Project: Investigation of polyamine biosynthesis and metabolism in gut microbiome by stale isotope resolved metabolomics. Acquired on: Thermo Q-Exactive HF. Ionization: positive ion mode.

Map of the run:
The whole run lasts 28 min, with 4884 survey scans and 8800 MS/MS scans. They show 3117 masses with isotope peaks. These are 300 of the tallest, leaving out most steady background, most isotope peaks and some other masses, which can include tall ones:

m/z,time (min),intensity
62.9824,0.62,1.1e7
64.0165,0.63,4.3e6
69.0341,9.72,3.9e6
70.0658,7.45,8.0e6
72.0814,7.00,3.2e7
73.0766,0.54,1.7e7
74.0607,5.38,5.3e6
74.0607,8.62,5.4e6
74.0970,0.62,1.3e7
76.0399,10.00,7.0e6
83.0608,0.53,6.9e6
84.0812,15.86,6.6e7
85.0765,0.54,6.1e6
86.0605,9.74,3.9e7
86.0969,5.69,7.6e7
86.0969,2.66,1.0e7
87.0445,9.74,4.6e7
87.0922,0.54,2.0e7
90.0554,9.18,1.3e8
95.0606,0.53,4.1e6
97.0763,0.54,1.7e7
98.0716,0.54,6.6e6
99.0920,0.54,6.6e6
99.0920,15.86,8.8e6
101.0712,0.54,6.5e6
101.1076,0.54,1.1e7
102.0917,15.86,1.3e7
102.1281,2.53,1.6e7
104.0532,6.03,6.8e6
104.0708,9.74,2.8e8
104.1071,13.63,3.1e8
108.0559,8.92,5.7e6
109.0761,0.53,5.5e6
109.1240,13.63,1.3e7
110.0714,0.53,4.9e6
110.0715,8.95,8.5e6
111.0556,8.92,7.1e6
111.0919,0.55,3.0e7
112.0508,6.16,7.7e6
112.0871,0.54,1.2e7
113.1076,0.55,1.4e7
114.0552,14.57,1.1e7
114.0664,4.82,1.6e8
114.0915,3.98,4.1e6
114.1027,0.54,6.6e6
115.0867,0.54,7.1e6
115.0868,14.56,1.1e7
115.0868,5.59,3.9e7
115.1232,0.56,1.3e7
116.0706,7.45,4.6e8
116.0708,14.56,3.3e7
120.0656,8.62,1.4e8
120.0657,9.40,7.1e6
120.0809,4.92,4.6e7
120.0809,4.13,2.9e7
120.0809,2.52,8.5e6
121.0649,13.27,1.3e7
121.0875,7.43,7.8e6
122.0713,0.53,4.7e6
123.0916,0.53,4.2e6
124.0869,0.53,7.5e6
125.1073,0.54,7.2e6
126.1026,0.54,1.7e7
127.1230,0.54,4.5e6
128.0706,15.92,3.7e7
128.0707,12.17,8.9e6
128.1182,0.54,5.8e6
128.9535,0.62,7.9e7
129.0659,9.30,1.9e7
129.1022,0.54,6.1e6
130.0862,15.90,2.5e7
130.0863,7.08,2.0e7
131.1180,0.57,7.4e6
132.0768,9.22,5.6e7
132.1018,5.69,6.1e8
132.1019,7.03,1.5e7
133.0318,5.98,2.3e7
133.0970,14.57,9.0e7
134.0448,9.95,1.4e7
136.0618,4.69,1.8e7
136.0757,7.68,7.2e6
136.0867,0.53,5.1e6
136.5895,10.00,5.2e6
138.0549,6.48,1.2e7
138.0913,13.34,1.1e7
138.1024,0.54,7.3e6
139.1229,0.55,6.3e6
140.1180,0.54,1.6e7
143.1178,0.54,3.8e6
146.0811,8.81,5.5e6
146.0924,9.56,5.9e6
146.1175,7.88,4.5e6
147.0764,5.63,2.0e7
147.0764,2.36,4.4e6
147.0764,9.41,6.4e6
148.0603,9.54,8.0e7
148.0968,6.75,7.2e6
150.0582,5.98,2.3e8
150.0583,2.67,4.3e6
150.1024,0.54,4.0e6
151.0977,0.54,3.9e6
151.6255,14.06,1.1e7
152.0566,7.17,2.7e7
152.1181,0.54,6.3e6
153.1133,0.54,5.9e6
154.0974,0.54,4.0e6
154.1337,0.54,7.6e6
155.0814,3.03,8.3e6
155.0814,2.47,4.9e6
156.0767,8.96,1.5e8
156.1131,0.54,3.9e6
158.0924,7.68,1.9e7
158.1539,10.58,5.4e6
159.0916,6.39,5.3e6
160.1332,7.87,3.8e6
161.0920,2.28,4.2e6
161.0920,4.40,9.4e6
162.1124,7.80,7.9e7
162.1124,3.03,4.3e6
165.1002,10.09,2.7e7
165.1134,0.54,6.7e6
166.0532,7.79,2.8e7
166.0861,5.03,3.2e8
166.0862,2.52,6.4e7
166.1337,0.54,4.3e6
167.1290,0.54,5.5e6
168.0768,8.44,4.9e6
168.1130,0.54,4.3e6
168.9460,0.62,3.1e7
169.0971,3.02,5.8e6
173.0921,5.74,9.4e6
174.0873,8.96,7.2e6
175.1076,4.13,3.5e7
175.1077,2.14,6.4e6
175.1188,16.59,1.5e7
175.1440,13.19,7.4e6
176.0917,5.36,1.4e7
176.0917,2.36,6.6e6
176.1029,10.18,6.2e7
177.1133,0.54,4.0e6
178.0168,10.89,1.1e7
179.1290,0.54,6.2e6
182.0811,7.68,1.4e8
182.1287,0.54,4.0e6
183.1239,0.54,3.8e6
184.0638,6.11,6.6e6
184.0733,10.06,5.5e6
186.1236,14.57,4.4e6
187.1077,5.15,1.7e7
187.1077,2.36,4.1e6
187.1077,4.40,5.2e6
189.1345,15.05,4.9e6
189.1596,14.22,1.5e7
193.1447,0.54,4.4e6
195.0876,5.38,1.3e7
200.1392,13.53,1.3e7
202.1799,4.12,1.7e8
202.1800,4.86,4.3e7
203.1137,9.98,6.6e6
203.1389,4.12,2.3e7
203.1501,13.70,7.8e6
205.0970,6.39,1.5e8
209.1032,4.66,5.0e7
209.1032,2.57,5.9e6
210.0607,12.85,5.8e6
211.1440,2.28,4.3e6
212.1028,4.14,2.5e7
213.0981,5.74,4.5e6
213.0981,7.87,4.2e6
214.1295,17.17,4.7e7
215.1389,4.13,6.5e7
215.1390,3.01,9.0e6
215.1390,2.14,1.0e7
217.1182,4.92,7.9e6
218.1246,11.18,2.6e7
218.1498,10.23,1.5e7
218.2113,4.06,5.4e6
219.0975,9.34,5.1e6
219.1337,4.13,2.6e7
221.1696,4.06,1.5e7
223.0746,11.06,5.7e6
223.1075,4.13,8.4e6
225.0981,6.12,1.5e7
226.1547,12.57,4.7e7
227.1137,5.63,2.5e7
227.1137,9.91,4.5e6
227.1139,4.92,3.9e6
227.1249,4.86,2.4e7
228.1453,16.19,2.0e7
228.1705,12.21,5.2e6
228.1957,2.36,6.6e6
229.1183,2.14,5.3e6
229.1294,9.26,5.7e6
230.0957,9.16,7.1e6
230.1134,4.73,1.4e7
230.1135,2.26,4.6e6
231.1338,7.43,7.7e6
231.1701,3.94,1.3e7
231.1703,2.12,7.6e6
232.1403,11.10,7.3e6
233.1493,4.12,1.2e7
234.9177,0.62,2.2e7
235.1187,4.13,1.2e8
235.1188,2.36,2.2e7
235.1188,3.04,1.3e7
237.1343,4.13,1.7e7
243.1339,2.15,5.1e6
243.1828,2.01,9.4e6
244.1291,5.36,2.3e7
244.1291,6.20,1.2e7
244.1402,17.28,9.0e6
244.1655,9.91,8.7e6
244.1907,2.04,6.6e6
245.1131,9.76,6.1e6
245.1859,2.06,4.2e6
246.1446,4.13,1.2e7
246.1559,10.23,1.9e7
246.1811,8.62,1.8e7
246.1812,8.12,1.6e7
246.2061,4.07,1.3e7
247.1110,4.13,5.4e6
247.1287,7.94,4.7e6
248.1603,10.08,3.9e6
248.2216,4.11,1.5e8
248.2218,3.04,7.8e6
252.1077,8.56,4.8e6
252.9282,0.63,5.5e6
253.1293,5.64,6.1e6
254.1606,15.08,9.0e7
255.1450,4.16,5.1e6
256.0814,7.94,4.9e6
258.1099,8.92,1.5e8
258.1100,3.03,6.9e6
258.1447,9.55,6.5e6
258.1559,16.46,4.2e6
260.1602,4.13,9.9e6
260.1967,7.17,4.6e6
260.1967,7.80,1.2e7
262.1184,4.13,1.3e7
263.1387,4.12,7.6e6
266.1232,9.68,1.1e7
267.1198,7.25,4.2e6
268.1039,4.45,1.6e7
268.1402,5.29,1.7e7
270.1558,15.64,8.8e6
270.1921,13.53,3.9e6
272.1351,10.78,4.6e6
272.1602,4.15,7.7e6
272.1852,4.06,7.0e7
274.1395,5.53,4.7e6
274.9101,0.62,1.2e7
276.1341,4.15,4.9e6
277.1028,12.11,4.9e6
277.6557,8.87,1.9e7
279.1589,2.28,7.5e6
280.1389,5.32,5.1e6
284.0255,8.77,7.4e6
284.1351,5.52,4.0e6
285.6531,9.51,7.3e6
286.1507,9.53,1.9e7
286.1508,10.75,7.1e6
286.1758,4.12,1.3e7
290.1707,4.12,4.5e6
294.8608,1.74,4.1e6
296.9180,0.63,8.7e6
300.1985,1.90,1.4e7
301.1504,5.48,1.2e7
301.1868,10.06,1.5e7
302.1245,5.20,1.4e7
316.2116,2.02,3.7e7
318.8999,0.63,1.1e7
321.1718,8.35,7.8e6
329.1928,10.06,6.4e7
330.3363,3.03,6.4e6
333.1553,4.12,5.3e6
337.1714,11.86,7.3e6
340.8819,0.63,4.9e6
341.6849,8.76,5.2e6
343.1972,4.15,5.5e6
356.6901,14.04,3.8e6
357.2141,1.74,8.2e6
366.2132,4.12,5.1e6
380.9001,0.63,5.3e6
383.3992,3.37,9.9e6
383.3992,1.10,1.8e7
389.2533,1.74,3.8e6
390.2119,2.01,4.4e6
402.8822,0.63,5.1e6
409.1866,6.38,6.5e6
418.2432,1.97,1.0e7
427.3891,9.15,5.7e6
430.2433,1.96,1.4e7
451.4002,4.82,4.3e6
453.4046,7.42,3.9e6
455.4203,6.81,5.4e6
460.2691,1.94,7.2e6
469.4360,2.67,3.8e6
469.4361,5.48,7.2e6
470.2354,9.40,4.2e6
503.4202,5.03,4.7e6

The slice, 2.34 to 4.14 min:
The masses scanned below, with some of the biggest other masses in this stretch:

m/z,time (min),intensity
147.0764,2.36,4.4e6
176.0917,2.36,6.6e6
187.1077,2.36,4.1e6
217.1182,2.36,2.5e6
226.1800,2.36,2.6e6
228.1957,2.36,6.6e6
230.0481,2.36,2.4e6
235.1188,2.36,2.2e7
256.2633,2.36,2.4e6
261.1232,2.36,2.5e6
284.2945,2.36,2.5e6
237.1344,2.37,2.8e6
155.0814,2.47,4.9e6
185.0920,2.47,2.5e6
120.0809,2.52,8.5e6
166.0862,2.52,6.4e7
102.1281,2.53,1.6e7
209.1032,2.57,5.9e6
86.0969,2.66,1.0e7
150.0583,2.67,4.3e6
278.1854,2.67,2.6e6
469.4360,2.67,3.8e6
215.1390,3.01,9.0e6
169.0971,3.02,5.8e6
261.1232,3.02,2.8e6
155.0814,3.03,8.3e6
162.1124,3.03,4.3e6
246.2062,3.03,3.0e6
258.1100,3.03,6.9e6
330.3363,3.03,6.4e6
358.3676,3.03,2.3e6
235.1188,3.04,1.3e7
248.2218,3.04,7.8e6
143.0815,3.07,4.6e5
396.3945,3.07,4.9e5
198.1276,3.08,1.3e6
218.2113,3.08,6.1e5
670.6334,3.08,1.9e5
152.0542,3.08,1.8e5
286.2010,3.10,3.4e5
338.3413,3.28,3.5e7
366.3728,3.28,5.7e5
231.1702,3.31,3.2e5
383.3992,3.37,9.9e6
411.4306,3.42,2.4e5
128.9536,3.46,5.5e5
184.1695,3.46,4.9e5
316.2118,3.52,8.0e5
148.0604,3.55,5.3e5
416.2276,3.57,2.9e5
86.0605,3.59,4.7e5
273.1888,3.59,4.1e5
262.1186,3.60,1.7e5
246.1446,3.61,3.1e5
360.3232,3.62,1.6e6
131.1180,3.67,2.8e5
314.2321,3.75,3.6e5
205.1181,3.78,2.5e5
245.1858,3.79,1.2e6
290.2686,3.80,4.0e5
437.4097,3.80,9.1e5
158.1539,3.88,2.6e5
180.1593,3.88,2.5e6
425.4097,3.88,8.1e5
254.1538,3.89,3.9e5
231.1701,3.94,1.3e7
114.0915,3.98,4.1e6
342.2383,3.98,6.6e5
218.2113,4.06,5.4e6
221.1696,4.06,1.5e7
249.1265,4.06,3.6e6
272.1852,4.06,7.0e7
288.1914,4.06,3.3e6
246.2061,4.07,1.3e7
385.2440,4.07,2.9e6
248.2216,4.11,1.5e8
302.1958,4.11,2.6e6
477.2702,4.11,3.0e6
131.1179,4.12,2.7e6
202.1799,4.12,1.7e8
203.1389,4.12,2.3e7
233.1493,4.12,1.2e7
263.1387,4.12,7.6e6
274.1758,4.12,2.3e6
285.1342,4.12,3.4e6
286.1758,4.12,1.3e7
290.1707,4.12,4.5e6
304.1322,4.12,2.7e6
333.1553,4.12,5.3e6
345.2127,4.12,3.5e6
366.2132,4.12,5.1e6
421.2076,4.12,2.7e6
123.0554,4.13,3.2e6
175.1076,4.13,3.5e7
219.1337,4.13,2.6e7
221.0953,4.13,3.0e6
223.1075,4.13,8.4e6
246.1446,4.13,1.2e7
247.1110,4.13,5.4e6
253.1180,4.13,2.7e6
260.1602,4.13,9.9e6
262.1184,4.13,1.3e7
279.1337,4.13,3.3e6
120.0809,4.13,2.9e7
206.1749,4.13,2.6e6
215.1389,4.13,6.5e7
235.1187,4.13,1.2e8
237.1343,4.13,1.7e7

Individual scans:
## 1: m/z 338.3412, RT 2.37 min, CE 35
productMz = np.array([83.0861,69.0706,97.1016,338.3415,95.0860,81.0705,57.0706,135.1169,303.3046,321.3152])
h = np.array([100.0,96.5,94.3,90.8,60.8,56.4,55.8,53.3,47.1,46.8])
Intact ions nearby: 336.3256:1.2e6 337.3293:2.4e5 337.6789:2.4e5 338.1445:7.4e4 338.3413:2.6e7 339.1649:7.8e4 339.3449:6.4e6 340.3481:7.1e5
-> The ion is C22H44NO+. (p = 1.00). Likely class: Fatty Acyls.
Peaks: m/z 338.3415 precursor; m/z 321.3152 C22H41O+ (NH3 lost); m/z 303.3046 C22H39+ (H2O + NH3 lost); m/z 135.1169 C10H15+; m/z 97.1016 C7H13+; m/z 95.0860 C7H11+; m/z 83.0861 C6H11+; m/z 81.0705 C6H9+; m/z 69.0706 C5H9+; m/z 57.0706 C4H9+

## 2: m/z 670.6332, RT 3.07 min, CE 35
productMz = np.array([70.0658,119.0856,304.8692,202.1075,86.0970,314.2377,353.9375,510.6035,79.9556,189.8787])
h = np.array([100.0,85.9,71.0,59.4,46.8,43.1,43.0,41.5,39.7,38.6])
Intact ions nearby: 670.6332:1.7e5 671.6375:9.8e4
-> Tentative composition C41H84NO5+.

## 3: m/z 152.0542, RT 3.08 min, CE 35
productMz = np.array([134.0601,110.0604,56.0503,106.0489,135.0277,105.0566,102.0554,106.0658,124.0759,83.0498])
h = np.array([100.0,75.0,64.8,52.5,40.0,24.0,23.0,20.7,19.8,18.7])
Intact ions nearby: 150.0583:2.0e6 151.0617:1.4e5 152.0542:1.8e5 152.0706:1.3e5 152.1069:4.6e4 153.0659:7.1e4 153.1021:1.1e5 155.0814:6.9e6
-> Neutral losses: NH3 to 135.0277, CH2O2 to 106.0489. By mass alone: 106.0658 C7H8N+, 102.0554 C4H8NO2+. No confident formula. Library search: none.

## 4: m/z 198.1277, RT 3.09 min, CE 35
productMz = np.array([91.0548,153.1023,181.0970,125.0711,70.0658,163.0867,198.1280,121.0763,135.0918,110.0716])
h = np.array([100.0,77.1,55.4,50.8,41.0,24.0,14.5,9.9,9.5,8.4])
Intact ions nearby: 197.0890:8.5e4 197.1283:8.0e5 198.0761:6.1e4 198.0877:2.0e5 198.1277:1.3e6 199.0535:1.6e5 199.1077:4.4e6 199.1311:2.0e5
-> The ion is C14H16N+.

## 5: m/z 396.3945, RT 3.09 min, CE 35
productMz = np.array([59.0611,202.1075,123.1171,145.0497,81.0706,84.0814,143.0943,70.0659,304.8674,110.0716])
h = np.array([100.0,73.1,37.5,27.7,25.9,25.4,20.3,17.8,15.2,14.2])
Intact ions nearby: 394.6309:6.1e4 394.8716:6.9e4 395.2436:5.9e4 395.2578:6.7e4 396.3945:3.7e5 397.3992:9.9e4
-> The ion is C24H50N3O+. Another ion of the same compound would help confirm this. (p = 0.93).
Peaks: m/z 123.1171 C9H15+; m/z 110.0716 C5H8N3+; m/z 84.0814 C5H10N+; m/z 81.0706 C6H9+; m/z 70.0659 C4H8N+; m/z 59.0611 C2H7N2+

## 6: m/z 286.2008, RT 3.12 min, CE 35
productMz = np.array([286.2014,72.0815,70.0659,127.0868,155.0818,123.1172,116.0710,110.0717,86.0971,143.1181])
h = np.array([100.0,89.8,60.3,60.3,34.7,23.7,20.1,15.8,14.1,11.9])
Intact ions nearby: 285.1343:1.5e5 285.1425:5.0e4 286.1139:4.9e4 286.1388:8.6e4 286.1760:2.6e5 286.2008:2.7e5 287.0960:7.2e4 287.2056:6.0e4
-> Tentative composition C15H28NO4+. (p = 0.64) The spectrum may be mixed.
Peaks: m/z 286.2014 precursor; m/z 123.1172 C9H15+; m/z 116.0710 C5H10NO2+; m/z 86.0971 C5H12N+; m/z 72.0815 C4H10N+; m/z 70.0659 C4H8N+

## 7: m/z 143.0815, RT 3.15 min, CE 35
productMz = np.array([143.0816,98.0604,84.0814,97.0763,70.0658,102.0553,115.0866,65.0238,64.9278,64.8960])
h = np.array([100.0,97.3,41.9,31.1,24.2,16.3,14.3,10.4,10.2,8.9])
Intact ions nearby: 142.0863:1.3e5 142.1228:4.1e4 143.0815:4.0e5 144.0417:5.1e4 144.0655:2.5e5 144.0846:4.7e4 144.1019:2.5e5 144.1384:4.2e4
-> The ion is C6H11N2O2+. (p = 1.00).
Peaks: m/z 143.0816 precursor; m/z 115.0866 C5H11N2O+ (CO lost); m/z 102.0553 C4H8NO2+ (C2H3N lost); m/z 98.0604 C5H8NO+ (CH3NO lost); m/z 97.0763 C5H9N2+ (CH2O2 lost); m/z 84.0814 C5H10N+ (CHNO2 lost); m/z 70.0658 C4H8N+ (C2H3NO2 lost)

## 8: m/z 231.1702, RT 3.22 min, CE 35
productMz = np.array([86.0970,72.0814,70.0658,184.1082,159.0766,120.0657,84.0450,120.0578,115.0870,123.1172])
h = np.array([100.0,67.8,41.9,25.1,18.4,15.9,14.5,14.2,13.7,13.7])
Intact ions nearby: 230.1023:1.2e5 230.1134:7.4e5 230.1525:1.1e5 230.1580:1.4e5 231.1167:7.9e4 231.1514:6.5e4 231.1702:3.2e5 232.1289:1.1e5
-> Likely formula C11H22N2O3 ([M+H]+, ion C11H23N2O3+). (p = 0.97). Likely class: Carboxylic acids and derivatives.
Peaks: m/z 159.0766 C6H11N2O3+ (C5H12 lost); m/z 123.1172 C9H15+; m/z 120.0657 C4H10NO3+; m/z 120.0578 C8H8O+•; m/z 115.0870 C5H11N2O+; m/z 86.0970 C5H12N+; m/z 84.0450 C4H6NO+; m/z 72.0814 C4H10N+; m/z 70.0658 C4H8N+
Candidates for C11H22N2O3 [M+H]+, with the chance of each: 0.04 Leucylvaline, CC(C)CC(N)C(=O)NC(C(=O)O)C(C)C; 0.04 ValylIsoleucine, CCC(C)C(NC(=O)C(N)C(C)C)C(=O)O; 0.03 Valylleucine, CC(C)CC(NC(=O)C(N)C(C)C)C(=O)O; 0.89 none of these

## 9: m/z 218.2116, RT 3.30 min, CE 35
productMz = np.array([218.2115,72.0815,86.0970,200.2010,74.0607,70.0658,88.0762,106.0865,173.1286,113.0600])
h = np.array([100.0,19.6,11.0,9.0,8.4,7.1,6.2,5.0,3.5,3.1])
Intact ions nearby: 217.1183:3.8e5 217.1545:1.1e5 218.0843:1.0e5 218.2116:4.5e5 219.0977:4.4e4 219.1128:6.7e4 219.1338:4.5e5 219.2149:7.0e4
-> Likely formula C12H27NO2 ([M+H]+, ion C12H28NO2+). (p = 0.74).
Peaks: m/z 218.2115 precursor; m/z 200.2010 C12H26NO+ (H2O lost); m/z 106.0865 C4H12NO2+; m/z 88.0762 C4H10NO+; m/z 86.0970 C5H12N+; m/z 74.0607 C3H8NO+; m/z 72.0815 C4H10N+; m/z 70.0658 C4H8N+
Candidates, with the chance of each: 0.11 2-[2-hydroxyethyl(octyl)amino]ethanol, CCCCCCCCN(CCO)CCO as [M+H]+; 0.05 Dodecanoic acid, CCCCCCCCCCCC(=O)O as [M+NH4]+; 0.84 none of these

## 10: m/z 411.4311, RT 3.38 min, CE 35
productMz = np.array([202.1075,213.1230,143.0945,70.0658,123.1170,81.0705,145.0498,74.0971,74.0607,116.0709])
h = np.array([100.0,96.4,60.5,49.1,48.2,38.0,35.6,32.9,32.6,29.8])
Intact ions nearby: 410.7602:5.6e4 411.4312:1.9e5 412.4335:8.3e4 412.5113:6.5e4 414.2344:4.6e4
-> By mass alone: 145.0498 C6H9O4+, 123.1170 C9H15+, 116.0709 C5H10NO2+, 81.0705 C6H9+, 74.0971 C4H12N+, 74.0607 C3H8NO+, 70.0658 C4H8N+. Possible markers: 70.0658 (proline immonium). No confident formula. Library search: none.

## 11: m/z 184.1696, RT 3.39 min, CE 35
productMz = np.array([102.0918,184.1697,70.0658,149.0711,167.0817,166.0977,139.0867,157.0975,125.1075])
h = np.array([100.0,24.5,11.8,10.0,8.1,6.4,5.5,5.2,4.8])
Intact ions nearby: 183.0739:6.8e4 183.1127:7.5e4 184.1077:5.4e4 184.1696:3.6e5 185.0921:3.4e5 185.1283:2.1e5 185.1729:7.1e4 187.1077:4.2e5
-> The ion is C11H22NO+. Another ion of the same compound would help confirm this. (p = 0.98).
Peaks: m/z 184.1697 precursor; m/z 102.0918 C5H12NO+ (C6H10 lost); m/z 70.0658 C4H8N+

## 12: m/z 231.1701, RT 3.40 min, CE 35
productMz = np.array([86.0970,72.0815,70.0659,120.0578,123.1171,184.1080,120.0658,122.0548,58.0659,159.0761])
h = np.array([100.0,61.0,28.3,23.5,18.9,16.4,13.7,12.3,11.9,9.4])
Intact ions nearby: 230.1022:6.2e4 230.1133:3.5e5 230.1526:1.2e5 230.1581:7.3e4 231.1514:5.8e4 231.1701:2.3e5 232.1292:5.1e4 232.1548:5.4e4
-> Likely formula C11H22N2O3 ([M+H]+, ion C11H23N2O3+). (p = 0.84). Likely class: Carboxylic acids and derivatives.
Peaks: m/z 159.0761 C6H11N2O3+ (C5H12 lost); m/z 123.1171 C9H15+; m/z 120.0658 C4H10NO3+; m/z 120.0578 C8H8O+•; m/z 86.0970 C5H12N+; m/z 72.0815 C4H10N+; m/z 70.0659 C4H8N+; m/z 58.0659 C3H8N+

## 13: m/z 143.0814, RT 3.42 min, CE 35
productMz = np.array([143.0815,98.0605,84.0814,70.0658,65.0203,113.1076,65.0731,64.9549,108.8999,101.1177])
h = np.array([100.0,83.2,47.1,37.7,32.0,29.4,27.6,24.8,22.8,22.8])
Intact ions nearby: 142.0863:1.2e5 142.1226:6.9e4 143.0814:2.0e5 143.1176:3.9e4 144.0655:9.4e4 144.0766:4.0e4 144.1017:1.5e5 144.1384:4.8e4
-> [M+H]+ of C6H10N2O2; best candidate, uncertain: piracetam, NC(=O)CN1CCCC1=O.

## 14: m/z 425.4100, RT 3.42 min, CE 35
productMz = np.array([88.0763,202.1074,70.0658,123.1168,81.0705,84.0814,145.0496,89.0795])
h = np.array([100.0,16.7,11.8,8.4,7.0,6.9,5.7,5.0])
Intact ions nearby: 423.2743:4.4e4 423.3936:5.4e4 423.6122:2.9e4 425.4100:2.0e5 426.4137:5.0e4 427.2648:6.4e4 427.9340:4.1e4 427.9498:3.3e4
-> Tentative formulas, best first: C26H53N2O2+, score 0.79. The first would be C26H52N2O2 as [M+H]+. Under C26H53N2O2+: fragments: 123.1168 C9H15+, 88.0763 C4H10NO+, 84.0814 C5H10N+, 81.0705 C6H9+, 70.0658 C4H8N+. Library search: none.

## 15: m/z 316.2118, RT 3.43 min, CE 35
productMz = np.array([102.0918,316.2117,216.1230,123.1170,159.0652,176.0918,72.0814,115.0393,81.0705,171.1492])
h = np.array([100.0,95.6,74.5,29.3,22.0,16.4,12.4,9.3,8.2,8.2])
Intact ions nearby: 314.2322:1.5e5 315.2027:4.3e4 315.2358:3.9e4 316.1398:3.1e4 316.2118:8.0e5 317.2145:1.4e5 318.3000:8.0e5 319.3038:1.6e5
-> [M+H]+ of C16H29NO5; best candidate, uncertain: COC(=O)CCC(=O)OCCN1C(C)(C)CC(O)CC1(C)C. (p = 0.61). Likely class: Fatty Acyls.
Peaks: m/z 316.2117 precursor; m/z 216.1230 C10H18NO4+; m/z 176.0918 C7H14NO4+; m/z 159.0652 C7H11O4+; m/z 123.1170 C9H15+; m/z 115.0393 C5H7O3+; m/z 102.0918 C5H12NO+; m/z 81.0705 C6H9+; m/z 72.0814 C4H10N+
Candidates for C16H29NO5 [M+H]+, with the chance of each: 0.61 COC(=O)CCC(=O)OCCN1C(C)(C)CC(O)CC1(C)C; 0.07 C=C(CC(=O)OC)OOCCN1C(C)(C)CC(O)CC1(C)C; 0.05 COC(=O)CCC(=O)OCCN1C(C)(C)CCC(O)C1(C)C; 0.27 none of these

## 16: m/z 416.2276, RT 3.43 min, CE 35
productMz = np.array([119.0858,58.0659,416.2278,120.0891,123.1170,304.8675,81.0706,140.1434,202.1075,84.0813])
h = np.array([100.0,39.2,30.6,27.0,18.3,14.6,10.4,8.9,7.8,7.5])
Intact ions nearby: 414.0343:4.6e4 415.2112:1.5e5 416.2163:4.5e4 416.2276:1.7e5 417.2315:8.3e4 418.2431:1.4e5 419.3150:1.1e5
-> Tentative composition C20H34NO8+. The call may need more than this one scan. (p = 0.74).
Peaks: m/z 416.2278 precursor; m/z 202.1075 C9H16NO4+; m/z 123.1170 C9H15+; m/z 119.0858 C9H11+; m/z 81.0706 C6H9+

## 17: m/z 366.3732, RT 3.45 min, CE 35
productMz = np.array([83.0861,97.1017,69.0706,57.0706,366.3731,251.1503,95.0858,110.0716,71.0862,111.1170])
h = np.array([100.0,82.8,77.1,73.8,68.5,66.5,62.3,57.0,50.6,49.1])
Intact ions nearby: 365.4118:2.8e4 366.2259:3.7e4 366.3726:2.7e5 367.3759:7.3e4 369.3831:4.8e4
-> Likely formula C24H47NO ([M+H]+, ion C24H48NO+). (p = 0.91). Likely class: Fatty Acyls.
Peaks: m/z 366.3731 precursor; m/z 111.1170 C8H15+; m/z 97.1017 C7H13+; m/z 95.0858 C7H11+; m/z 83.0861 C6H11+; m/z 71.0862 C5H11+; m/z 69.0706 C5H9+; m/z 57.0706 C4H9+

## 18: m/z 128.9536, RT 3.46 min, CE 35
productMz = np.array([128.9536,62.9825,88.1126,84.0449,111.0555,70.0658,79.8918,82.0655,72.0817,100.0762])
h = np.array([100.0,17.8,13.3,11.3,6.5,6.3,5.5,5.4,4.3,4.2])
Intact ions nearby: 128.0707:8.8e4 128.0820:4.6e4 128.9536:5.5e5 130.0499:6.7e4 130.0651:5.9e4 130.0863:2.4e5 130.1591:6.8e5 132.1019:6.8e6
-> No confident formula. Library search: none.

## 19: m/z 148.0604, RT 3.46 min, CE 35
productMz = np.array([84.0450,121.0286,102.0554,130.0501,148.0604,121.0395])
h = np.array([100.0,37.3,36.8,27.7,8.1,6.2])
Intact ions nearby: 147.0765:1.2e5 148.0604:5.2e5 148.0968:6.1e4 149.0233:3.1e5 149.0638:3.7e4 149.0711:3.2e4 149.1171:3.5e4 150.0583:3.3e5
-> Likely formula C5H9NO4 ([M+H]+, ion C5H10NO4+). (p = 0.85). Likely class: Carboxylic acids and derivatives.
Peaks: m/z 148.0604 precursor; m/z 130.0501 C5H8NO3+ (H2O lost); m/z 102.0554 C4H8NO2+ (CH2O2 lost); m/z 84.0450 C4H6NO+ (CH2O2 + H2O lost)
Candidates for C5H9NO4 [M+H]+, with the chance of each: 0.48 glutamic acid, NC(CCC(=O)O)C(=O)O; 0.09 4-Hydroxyglutamate semialdehyde, NC(CC(O)C=O)C(=O)O; 0.05 2,5-dihydroxypyrrolidine-2-carboxylic acid, O=C(O)C1(O)CCC(O)N1; 0.38 none of these

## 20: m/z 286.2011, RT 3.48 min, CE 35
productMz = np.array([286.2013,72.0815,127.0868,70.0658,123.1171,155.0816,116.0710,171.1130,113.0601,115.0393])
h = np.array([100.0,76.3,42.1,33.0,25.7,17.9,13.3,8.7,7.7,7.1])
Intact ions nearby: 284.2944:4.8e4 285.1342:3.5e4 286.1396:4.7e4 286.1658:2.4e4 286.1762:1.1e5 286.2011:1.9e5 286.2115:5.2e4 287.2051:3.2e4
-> Tentative composition C15H28NO4+. (p = 0.64) The spectrum may be mixed.
Peaks: m/z 286.2013 precursor; m/z 123.1171 C9H15+; m/z 116.0710 C5H10NO2+; m/z 115.0393 C5H7O3+; m/z 113.0601 C6H9O2+; m/z 72.0815 C4H10N+; m/z 70.0658 C4H8N+

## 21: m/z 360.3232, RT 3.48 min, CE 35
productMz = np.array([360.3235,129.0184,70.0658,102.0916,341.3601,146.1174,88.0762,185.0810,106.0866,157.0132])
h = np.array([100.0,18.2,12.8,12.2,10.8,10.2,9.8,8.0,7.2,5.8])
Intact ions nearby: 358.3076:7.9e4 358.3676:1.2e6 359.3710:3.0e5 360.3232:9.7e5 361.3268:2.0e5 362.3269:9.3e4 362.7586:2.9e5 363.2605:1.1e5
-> Tentative composition C22H43NNaO+. Another ion of the same compound would help confirm this.

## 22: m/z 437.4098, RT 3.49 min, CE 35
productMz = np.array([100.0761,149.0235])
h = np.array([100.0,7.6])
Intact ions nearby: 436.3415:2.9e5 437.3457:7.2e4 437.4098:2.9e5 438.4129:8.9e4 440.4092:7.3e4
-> By mass alone: 100.0761 C5H10NO+. Tentative formulas, best first: C27H53N2O2+, score 0.77. The first would be C27H52N2O2 as [M+H]+. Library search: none.

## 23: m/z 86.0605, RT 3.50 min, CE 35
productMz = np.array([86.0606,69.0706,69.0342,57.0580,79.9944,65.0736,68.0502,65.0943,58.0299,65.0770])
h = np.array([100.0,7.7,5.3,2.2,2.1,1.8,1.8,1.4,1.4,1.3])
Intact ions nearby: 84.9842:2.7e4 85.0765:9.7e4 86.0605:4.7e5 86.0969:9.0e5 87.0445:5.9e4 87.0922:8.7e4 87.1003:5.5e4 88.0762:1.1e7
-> Neutral losses: NH3 to 69.0342. By mass alone: 69.0342 C4H5O+. No confident formula. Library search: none. The spectrum may be mixed.

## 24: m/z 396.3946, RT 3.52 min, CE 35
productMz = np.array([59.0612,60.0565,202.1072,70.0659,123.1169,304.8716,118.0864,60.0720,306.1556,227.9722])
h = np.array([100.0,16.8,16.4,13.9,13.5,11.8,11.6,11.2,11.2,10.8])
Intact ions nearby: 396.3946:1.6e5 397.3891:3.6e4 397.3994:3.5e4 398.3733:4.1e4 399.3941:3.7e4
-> Tentative composition C24H50N3O+. Another ion of the same compound would help confirm this. (p = 0.89).
Peaks: m/z 123.1169 C9H15+; m/z 70.0659 C4H8N+; m/z 59.0612 C2H7N2+

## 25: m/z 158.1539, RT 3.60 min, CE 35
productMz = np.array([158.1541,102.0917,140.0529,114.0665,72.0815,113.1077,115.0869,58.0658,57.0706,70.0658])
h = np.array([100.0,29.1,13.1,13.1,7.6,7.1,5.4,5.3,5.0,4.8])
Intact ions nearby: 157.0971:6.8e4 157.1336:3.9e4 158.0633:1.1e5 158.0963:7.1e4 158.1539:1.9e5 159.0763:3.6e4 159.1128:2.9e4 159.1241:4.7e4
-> Tentative composition C9H20NO+.

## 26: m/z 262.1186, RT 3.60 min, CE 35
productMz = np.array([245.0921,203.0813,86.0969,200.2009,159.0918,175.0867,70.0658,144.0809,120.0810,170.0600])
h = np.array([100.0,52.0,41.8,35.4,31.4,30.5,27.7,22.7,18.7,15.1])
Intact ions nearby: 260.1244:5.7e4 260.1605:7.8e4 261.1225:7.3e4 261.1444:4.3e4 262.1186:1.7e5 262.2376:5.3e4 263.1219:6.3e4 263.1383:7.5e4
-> Neutral losses: NH3 to 245.0921. By mass alone: 159.0918 C10H11N2+, 144.0809 C10H10N+, 120.0810 C8H10N+, 86.0969 C5H12N+. Possible markers: 159.0918 (tryptophan immonium), 120.0810 (phenylalanine immonium), 86.0969 (leucine or isoleucine immonium). No confident formula. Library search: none.

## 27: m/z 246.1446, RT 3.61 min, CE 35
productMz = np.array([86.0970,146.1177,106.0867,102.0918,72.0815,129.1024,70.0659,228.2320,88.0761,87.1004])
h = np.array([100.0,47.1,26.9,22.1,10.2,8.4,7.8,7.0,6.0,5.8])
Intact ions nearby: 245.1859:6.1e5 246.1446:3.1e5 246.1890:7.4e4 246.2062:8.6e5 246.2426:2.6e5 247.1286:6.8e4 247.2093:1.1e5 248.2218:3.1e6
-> The ion is C10H20N3O4+. (p = 0.94).
Peaks: m/z 146.1177 C7H16NO2+; m/z 129.1024 C6H13N2O+; m/z 106.0867 C4H12NO2+; m/z 102.0918 C5H12NO+; m/z 88.0761 C4H10NO+; m/z 86.0970 C5H12N+; m/z 72.0815 C4H10N+; m/z 70.0659 C4H8N+

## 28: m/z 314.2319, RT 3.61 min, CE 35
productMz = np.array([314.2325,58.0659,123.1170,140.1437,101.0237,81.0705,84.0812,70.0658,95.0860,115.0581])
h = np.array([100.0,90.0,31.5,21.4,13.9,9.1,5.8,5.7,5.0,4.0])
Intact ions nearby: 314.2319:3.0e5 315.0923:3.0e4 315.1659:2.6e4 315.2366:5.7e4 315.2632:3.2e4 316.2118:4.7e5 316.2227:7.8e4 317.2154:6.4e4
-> The ion is C17H32NO4+. (p = 0.99). Likely class: Fatty Acyls.
Peaks: m/z 314.2325 precursor; m/z 140.1437 C9H18N+; m/z 123.1170 C9H15+; m/z 101.0237 C4H5O3+; m/z 95.0860 C7H11+; m/z 84.0812 C5H10N+; m/z 81.0705 C6H9+; m/z 70.0658 C4H8N+; m/z 58.0659 C3H8N+

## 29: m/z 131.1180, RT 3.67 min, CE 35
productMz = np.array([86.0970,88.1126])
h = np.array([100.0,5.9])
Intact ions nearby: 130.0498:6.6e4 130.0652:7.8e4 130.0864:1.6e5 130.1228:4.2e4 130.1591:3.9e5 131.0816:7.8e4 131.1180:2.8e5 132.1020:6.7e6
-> The ion is C6H15N2O+. (p = 0.97).
Peaks: m/z 88.1126 C5H14N+ (HNCO lost); m/z 86.0970 C5H12N+ (CH3NO lost)
Candidates for C6H14N2O [M+H]+, with the chance of each: 0.20 isoleucinamide, CCC(C)C(N)C(N)=O; 0.13 CC(C)CC(N)C(N)=O; 0.67 none of these

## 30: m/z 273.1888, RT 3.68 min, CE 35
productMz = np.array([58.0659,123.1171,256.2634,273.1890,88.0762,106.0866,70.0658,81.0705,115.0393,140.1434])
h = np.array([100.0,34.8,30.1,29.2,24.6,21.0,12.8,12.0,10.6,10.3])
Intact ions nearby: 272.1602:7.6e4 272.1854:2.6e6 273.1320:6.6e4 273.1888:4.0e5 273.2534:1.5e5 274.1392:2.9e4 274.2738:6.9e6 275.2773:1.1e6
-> Likely formula C14H25NO4 ([M+H]+, ion C14H26NO4+). The selected precursor is its M+1 isotope peak. (p = 0.79)

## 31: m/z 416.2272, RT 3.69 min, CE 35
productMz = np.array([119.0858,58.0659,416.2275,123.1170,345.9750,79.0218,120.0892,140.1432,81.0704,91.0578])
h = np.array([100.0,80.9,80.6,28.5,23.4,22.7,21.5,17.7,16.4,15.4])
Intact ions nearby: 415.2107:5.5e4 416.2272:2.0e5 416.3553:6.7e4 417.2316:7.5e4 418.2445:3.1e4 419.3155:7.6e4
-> By mass alone: 140.1432 C9H18N+, 123.1170 C9H15+, 119.0858 C9H11+, 81.0704 C6H9+. No confident formula. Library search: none.

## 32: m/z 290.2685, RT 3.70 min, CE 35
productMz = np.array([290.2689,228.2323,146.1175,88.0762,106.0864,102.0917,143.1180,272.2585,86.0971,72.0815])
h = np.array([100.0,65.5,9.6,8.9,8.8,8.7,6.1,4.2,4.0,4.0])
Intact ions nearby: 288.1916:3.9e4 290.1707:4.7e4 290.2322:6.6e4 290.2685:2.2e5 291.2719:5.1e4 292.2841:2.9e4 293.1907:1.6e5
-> The ion is C16H36NO3+. (p = 1.00).
Peaks: m/z 290.2689 precursor; m/z 272.2585 C16H34NO2+ (H2O lost); m/z 228.2323 C14H30NO+ (C2H6O2 lost); m/z 146.1175 C7H16NO2+; m/z 106.0864 C4H12NO2+; m/z 102.0917 C5H12NO+; m/z 88.0762 C4H10NO+; m/z 86.0971 C5H12N+; m/z 72.0815 C4H10N+

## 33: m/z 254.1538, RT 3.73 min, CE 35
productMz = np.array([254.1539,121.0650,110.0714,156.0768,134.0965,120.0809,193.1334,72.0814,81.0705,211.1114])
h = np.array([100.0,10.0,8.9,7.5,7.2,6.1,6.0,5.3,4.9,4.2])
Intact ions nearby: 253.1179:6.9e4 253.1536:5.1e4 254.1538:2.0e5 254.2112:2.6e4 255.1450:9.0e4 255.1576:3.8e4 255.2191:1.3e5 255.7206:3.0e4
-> Tentative composition C17H20NO+. (p = 0.81).
Peaks: m/z 254.1539 precursor; m/z 211.1114 C15H15O+ (C2H5N lost); m/z 134.0965 C9H12N+; m/z 121.0650 C8H9O+; m/z 120.0809 C8H10N+; m/z 81.0705 C6H9+; m/z 72.0814 C4H10N+

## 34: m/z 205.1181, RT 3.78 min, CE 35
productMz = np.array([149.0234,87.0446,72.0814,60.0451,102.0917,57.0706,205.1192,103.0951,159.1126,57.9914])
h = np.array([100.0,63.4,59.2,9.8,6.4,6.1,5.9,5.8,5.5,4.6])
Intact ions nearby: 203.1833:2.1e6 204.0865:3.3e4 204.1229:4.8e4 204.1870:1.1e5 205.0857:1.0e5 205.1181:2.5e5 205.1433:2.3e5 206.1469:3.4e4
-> Likely formula C8H16N2O4 ([M+H]+, ion C8H17N2O4+). (p = 0.94) Likely class: Carboxylic acids and derivatives. The spectrum may be mixed.
Peaks: m/z 205.1192 precursor; m/z 159.1126 C7H15N2O2+ (CH2O2 lost); m/z 102.0917 C5H12NO+; m/z 87.0446 C4H7O2+; m/z 72.0814 C4H10N+; m/z 60.0451 C2H6NO+; m/z 57.0706 C4H9+

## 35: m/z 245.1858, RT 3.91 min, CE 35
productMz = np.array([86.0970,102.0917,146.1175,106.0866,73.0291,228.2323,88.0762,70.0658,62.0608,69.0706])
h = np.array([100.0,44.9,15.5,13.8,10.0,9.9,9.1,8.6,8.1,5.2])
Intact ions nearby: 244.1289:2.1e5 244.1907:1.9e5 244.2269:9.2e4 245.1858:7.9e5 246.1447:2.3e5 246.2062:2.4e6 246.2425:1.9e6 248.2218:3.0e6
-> Likely formula C12H24N2O3 ([M+H]+, ion C12H25N2O3+). (p = 0.95). Likely class: Carboxylic acids and derivatives.
Peaks: m/z 146.1175 C7H16NO2+ (C5H9NO lost); m/z 106.0866 C4H12NO2+; m/z 102.0917 C5H12NO+; m/z 88.0762 C4H10NO+; m/z 86.0970 C5H12N+; m/z 73.0291 C3H5O2+; m/z 70.0658 C4H8N+; m/z 69.0706 C5H9+; m/z 62.0608 C2H8NO+
Candidates for C12H24N2O3 [M+H]+, with the chance of each: 0.04 H-Leu-Ile-OH, CCC(C)C(NC(=O)C(N)CC(C)C)C(=O)O; 0.03 Isoleucylisoleucine, CCC(C)C(N)C(=O)NC(C(=O)O)C(C)CC; 0.03 Leucylleucine, CC(C)CC(N)C(=O)NC(CC(C)C)C(=O)O; 0.90 none of these

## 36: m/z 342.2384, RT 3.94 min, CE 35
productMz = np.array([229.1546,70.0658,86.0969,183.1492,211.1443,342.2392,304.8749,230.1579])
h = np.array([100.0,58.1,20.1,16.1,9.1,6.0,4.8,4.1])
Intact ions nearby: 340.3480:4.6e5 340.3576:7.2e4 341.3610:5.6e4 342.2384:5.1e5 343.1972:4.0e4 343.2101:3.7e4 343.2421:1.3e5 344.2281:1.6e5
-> Level 2: diprotin A | C17H31N3O4 | [M+H]+ | CCC(C)C(N)C(=O)N1CCCC1C(=O)NC(C(=O)O)C(C)CC Isomers are not excluded. Compound class: Carboxylic acids and derivatives.
Peaks: m/z 342.2392 precursor; m/z 229.1546 C11H21N2O3+; m/z 211.1443 C11H19N2O2+; m/z 183.1492 C10H19N2O+; m/z 86.0969 C5H12N+; m/z 70.0658 C4H8N+

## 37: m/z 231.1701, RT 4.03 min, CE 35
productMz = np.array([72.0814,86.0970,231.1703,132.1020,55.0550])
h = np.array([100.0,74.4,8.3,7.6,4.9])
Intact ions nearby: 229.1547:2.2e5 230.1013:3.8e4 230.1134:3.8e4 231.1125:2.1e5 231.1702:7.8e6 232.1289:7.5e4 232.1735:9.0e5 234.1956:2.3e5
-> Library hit: ValylIsoleucine; C11H22N2O3; [M+H]+; CCC(C)C(NC(=O)C(N)C(C)C)C(=O)O. Stereochemistry is not determined. Class: Organic acids and derivatives > Carboxylic acids and derivatives.
Peaks: m/z 231.1703 precursor; m/z 132.1020 C6H14NO2+ (C5H9NO lost); m/z 86.0970 C5H12N+; m/z 72.0814 C4H10N+; m/z 55.0550 C4H7+

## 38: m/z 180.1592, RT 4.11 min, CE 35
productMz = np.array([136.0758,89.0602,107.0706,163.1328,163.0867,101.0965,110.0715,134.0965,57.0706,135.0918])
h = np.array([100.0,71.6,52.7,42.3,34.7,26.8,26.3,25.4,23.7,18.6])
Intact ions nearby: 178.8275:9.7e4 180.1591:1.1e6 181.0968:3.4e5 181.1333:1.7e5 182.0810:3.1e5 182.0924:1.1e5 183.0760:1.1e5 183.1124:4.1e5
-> Tentative composition C8H22NO3+. (p = 0.87).
Peaks: m/z 163.1328 C8H19O3+ (NH3 lost); m/z 107.0706 C4H11O3+ (C4H11N lost); m/z 101.0965 C6H13O+; m/z 89.0602 C4H9O2+; m/z 57.0706 C4H9+

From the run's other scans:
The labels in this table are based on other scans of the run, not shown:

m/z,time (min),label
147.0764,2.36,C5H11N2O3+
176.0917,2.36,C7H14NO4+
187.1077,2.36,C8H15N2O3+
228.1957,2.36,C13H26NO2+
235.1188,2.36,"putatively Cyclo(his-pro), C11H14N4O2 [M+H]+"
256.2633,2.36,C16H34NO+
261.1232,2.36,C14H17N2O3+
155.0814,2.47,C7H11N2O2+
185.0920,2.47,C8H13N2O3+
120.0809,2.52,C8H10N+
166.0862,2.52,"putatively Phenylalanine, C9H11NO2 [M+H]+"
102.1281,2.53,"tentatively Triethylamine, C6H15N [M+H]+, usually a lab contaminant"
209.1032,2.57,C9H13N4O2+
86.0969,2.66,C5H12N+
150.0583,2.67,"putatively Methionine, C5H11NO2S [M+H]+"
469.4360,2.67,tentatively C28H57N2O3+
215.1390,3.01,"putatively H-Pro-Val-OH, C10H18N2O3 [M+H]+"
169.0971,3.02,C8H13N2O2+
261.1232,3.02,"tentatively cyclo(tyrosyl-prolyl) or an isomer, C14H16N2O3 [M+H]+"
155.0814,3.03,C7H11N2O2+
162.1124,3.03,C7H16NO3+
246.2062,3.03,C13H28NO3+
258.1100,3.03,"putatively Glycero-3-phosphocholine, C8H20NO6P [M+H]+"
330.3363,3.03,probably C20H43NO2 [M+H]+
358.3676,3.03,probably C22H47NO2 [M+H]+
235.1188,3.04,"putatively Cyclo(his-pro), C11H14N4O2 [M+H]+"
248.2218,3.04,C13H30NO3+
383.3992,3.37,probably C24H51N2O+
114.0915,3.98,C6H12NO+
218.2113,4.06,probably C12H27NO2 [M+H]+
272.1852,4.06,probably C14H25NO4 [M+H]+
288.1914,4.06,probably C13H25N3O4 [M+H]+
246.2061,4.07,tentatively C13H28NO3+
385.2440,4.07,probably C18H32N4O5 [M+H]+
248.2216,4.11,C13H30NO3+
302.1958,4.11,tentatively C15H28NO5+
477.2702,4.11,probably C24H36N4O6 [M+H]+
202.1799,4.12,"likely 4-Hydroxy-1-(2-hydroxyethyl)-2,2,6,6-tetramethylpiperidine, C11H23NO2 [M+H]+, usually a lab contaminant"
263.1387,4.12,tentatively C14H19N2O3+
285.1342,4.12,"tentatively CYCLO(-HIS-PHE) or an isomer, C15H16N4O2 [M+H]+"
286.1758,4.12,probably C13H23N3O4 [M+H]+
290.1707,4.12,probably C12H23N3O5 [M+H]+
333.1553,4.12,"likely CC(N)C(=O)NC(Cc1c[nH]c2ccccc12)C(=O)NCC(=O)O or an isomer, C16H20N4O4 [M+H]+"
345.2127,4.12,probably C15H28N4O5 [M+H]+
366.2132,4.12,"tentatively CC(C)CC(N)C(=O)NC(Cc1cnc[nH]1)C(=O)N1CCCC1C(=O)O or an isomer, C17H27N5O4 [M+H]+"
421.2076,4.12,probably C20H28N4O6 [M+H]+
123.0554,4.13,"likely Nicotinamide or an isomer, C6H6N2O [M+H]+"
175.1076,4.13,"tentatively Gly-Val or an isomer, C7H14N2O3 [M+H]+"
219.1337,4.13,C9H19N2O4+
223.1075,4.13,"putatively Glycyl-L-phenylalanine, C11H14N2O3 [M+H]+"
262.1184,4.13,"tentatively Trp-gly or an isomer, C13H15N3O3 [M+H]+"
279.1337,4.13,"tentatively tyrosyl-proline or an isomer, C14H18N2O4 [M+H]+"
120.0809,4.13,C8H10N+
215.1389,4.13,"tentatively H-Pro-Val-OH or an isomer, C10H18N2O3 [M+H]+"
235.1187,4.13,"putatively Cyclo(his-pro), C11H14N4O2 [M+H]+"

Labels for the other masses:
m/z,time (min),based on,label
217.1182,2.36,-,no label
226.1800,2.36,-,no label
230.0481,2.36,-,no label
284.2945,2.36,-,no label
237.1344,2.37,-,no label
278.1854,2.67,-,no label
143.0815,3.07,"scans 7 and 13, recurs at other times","tentatively piracetam, C6H10N2O2 [M+H]+ (perhaps background, or a peak's tail)"
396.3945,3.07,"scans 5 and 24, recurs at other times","probably C24H50N3O+ (perhaps background, or a peak's tail)"
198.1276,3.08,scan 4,probably C14H16N+
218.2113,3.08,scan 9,probably C12H27NO2 [M+H]+
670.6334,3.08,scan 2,tentatively C41H84NO5+
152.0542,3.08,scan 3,no label
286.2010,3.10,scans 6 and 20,tentatively C15H28NO4+ (the spectrum may be mixed)
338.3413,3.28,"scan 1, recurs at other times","C22H44NO+ (perhaps background, or a peak's tail)"
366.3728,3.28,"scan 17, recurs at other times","probably C24H47NO [M+H]+ (perhaps background, or a peak's tail)"
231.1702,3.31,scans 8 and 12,probably C11H22N2O3 [M+H]+
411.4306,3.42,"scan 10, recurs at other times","no label (perhaps background, or a peak's tail)"
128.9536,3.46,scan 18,no label
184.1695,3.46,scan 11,probably C11H22NO+
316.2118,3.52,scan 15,"tentatively COC(=O)CCC(=O)OCCN1C(C)(C)CC(O)CC1(C)C, C16H29NO5 [M+H]+, usually a lab contaminant"
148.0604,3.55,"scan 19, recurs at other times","probably C5H9NO4 [M+H]+ (perhaps background, or a peak's tail)"
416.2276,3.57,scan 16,tentatively C20H34NO8+
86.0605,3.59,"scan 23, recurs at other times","no label (perhaps background, or a peak's tail)"
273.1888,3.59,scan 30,perhaps an isotope peak of C14H26NO4+
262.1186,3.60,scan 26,no label
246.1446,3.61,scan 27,C10H20N3O4+
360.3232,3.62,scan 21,tentatively C22H43NNaO+
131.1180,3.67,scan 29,C6H15N2O+
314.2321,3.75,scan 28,C17H32NO4+
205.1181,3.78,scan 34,probably C8H16N2O4 [M+H]+ (the spectrum may be mixed)
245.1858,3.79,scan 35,probably C12H24N2O3 [M+H]+
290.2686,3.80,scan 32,C16H36NO3+
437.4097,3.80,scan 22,no label
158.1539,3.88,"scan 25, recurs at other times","tentatively C9H20NO+ (perhaps background, or a peak's tail)"
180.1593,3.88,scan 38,tentatively C8H22NO3+
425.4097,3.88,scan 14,no label
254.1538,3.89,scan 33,tentatively C17H20NO+
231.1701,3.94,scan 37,"putatively ValylIsoleucine or an isomer, C11H22N2O3 [M+H]+"
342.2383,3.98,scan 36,"putatively diprotin A or an isomer, C17H31N3O4 [M+H]+"
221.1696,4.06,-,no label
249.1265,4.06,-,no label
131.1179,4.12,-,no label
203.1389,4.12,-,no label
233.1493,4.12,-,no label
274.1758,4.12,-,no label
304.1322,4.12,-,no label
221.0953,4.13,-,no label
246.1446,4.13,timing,"probably [M+2Na-H]+ of the molecule that gives 202.1799 (C11H23NO2), usually a lab contaminant"
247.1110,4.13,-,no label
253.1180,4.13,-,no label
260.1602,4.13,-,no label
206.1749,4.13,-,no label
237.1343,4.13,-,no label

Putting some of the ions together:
- At 4.12 min, 2 masses probably come from one molecule, likely 4-Hydroxy-1-(2-hydroxyethyl)-2,2,6,6-tetramethylpiperidine (C11H23NO2), usually a lab contaminant: 202.1799 [M+H]+ and 246.1446 [M+2Na-H]+.